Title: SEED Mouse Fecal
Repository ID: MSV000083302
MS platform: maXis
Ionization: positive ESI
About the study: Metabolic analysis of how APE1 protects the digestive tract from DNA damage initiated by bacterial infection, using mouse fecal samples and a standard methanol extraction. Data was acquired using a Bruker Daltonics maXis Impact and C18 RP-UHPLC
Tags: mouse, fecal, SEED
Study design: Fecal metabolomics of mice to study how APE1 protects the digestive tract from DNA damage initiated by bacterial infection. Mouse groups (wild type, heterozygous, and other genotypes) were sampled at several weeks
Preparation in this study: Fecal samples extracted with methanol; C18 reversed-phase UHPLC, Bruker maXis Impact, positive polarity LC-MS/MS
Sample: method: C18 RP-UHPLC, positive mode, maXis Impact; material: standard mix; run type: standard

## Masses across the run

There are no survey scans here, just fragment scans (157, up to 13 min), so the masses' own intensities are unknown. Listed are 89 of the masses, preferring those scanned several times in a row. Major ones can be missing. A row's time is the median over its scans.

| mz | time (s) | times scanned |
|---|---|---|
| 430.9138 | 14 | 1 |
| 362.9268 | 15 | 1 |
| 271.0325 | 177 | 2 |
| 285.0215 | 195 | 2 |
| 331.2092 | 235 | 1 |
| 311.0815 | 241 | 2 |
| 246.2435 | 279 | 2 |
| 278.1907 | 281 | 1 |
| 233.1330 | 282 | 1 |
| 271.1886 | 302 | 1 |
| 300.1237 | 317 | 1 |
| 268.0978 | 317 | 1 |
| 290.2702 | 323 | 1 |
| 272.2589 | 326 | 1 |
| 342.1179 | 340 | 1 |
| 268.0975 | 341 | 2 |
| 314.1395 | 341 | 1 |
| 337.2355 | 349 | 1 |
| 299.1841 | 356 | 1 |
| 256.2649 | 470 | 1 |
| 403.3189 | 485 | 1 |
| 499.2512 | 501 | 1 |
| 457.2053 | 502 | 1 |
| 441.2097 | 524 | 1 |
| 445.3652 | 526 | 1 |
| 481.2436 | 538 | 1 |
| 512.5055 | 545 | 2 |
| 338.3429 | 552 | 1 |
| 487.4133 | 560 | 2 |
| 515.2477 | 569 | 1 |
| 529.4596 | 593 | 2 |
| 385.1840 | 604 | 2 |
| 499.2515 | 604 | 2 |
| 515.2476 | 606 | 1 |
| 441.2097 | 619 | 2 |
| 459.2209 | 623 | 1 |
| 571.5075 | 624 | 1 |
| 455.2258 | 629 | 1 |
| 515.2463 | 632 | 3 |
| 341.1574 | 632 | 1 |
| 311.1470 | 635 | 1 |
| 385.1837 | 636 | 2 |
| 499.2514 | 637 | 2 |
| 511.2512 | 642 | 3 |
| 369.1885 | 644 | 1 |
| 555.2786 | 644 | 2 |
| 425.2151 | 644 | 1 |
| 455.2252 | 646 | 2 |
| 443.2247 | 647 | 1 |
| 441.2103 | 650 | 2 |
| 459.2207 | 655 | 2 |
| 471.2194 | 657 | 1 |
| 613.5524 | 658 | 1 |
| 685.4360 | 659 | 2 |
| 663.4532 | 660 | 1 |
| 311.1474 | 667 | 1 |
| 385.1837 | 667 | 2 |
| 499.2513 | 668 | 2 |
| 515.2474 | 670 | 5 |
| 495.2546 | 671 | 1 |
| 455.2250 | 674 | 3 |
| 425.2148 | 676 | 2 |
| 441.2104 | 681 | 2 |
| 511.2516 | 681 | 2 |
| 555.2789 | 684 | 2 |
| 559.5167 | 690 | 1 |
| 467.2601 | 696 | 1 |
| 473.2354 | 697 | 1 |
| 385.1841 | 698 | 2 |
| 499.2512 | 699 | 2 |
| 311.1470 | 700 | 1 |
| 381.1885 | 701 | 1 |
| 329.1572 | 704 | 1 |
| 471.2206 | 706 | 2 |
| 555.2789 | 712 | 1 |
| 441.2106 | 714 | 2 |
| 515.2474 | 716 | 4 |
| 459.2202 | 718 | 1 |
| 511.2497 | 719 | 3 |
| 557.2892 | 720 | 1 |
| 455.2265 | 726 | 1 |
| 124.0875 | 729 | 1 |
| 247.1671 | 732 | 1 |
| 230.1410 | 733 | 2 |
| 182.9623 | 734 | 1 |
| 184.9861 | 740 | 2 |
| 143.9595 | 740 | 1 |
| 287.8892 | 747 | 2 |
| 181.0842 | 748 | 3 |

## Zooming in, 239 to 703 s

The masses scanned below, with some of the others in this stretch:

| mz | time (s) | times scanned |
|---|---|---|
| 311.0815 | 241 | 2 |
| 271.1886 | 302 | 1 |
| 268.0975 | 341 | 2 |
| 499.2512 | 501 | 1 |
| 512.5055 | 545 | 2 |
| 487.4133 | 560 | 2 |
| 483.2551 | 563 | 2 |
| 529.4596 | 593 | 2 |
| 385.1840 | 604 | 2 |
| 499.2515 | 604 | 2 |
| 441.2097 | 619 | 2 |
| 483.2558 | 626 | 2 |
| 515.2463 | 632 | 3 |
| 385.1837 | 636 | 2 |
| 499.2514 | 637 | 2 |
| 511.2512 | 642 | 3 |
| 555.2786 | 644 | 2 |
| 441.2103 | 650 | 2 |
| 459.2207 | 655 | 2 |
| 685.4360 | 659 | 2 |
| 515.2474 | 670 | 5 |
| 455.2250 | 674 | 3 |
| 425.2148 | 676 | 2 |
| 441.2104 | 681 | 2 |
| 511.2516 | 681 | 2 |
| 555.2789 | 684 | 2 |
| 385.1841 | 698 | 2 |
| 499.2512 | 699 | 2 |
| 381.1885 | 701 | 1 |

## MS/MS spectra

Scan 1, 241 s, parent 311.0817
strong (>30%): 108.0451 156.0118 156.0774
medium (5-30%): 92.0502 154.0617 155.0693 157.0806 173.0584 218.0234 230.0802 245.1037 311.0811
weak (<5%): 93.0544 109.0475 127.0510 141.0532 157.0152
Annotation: [M+H]+ of C12H14N4O4S, probably Sulfadimethoxine, COc1cc(NS(=O)(=O)c2ccc(N)cc2)nc(OC)n1. Estimated probability 0.79.
Peak formulas, by exact mass:
  m/z 92.0502 C6H6N+ (*c1ccc(N)cc1)
  m/z 108.0451 C6H6NO+
  m/z 127.0510 C5H7N2O2+
  m/z 154.0617 C6H8N3O2+ (*Nc1cc(OC)nc(OC)n1)
  m/z 155.0693 C8H11O3+
  m/z 156.0118 C6H6NO2S+ (*S(=O)(=O)c1ccc(N)cc1)
  m/z 156.0774 C6H10N3O2+ (*Nc1cc(OC)nc(OC)n1)
  m/z 218.0234 C6H8N3O4S+ (*S(=O)(=O)Nc1cc(OC)nc(OC)n1)
  m/z 245.1037 C12H13N4O2+ (loss of H2O2S)
  m/z 311.0811 precursor
Possible structures for C12H14N4O4S [M+H]+ (probability):
  Sulfadimethoxine, COc1cc(NS(=O)(=O)c2ccc(N)cc2)nc(OC)n1: 0.79
  sulphamoprine, COc1cc(OC)nc(NS(=O)(=O)c2ccc(N)cc2)n1: 0.09
  Sulfadoxine, COc1ncnc(NS(=O)(=O)c2ccc(N)cc2)c1OC: 0.05
  none of these: 0.07

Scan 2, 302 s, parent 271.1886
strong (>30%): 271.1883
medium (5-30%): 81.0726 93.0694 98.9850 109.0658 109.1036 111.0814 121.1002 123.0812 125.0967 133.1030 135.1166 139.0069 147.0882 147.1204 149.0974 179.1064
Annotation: Best ion formula, uncertain: C15H27O4+. Estimated probability 0.56.
Peak formulas, by exact mass:
  m/z 93.0694 C7H9+
  m/z 109.0658 C7H9O+
  m/z 111.0814 C7H11O+
  m/z 121.1002 C9H13+
  m/z 125.0967 C8H13O+
  m/z 135.1166 C10H15+
  m/z 149.0974 C10H13O+
  m/z 271.1883 precursor
Possible structures for C15H26O4 [M+H]+ (probability):
  CC1(C)OC2CC3(CCOCC3)OC2(C)CCC1O: 0.06
  CC(C)C1C(O)CC2(C)OC2CCC2(C)OC2C1O: 0.04
  Xylariterpenoid F, CC(C)(O)C(O)CCC1(C)C2CC(=O)C(C)(O)C1C2: 0.04
  none of these: 0.86

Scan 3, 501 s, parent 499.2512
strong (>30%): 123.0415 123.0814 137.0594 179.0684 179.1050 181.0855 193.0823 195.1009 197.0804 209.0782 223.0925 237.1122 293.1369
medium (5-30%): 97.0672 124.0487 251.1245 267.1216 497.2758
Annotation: Ranked ion formulas (unconfirmed): C23H40NaO10+ 0.10.

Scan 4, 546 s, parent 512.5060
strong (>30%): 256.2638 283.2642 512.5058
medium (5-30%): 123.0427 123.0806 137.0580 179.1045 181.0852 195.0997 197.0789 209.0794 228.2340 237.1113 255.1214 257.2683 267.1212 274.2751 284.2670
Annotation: Best ion formula, uncertain: C32H66NO3+. Estimated probability 0.65.
Peak formulas, by exact mass:
  m/z 228.2340 C14H30NO+
  m/z 256.2638 C16H34NO+
  m/z 274.2751 C16H36NO2+
  m/z 283.2642 C18H35O2+
  m/z 512.5058 precursor

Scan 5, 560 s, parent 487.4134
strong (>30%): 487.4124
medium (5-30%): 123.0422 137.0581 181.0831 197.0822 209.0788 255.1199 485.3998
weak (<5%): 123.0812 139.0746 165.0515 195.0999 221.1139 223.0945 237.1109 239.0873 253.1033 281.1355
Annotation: Unassigned.

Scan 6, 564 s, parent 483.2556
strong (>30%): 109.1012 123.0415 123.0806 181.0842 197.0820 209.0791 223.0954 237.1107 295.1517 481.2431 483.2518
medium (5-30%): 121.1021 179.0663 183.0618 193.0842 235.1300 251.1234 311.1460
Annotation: Best ion formula, uncertain: C23H40NaO9+. This scan alone may not settle the call. Estimated probability 0.69.
Peak formulas, by exact mass:
  m/z 109.1012 C8H13+
  m/z 121.1021 C9H13+
  m/z 483.2518 precursor

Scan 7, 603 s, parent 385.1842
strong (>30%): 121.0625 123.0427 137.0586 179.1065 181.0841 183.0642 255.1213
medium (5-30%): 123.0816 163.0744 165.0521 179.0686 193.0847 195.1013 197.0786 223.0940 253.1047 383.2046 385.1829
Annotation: Best ion formula, uncertain: C17H30NaO8+. Estimated probability 0.60.
Peak formulas, by exact mass:
  m/z 179.1065 C11H15O2+
  m/z 223.0940 C10H16NaO4+
  m/z 253.1047 C11H18NaO5+
  m/z 385.1829 precursor

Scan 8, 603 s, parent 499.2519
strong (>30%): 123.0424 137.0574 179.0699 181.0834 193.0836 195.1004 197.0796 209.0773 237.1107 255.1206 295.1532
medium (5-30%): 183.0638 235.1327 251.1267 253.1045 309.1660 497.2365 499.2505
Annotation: Best ion formula, uncertain: C23H40NaO10+. This scan alone may not settle the call. Estimated probability 0.73.
Peak formulas, by exact mass:
  m/z 309.1660 C15H26NaO5+
  m/z 499.2505 precursor

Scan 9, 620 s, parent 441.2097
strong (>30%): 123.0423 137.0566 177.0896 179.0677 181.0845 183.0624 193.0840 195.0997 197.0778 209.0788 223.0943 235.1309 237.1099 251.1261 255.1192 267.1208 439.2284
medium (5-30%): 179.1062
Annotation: Likely formula C20H34O9 ([M+Na]+, ion C20H34NaO9+). This scan alone may not settle the call. Estimated probability 0.81.
Peak formulas, by exact mass:
  m/z 179.1062 C11H15O2+

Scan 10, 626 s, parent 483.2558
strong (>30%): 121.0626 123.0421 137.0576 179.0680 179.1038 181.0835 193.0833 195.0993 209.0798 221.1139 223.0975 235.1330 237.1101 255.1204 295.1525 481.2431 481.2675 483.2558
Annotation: Ranked ion formulas (unconfirmed): C23H40NaO9+ 0.11.

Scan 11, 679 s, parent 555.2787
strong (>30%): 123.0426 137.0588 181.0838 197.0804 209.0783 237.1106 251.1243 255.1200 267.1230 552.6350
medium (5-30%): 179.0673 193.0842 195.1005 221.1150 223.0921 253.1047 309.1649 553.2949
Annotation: Ranked ion formulas (unconfirmed): C26H44NaO11+ 0.11.

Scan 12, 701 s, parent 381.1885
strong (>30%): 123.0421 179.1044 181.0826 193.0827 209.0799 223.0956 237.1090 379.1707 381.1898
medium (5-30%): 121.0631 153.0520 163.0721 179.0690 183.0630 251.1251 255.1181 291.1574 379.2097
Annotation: Best ion formula, uncertain: C20H29O7+. The call may need more than this one scan. Much of the strong signal is not assigned to this ion.

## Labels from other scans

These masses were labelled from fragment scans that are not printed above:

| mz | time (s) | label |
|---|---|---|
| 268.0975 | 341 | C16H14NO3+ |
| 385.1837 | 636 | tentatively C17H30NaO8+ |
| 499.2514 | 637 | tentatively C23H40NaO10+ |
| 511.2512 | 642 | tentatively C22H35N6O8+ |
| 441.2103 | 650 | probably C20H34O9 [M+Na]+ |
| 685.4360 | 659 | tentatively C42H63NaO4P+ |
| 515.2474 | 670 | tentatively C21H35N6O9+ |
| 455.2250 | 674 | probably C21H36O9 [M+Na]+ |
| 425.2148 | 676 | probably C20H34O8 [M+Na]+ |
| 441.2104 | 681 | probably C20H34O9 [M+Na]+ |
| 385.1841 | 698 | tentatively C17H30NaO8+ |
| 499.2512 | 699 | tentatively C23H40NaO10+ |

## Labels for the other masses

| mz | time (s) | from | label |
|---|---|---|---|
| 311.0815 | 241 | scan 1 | likely Sulfadimethoxine, C12H14N4O4S [M+H]+, often an added standard |
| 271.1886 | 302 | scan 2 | tentatively C15H27O4+ |
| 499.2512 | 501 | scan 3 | unlabelled |
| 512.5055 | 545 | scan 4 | tentatively C32H66NO3+ |
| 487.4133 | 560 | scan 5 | unlabelled |
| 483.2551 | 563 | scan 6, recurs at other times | tentatively C23H40NaO9+ (perhaps background, or a peak's tail) |
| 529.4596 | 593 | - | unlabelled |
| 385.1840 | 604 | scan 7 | tentatively C17H30NaO8+ |
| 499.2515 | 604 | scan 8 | tentatively C23H40NaO10+ |
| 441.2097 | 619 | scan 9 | probably C20H34O9 [M+Na]+ |
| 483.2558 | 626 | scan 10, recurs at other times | unlabelled (perhaps background, or a peak's tail) |
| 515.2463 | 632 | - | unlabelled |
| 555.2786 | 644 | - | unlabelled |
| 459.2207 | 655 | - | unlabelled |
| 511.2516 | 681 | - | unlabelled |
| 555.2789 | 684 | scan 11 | unlabelled |
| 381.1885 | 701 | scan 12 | tentatively C20H29O7+ (the spectrum may be mixed) |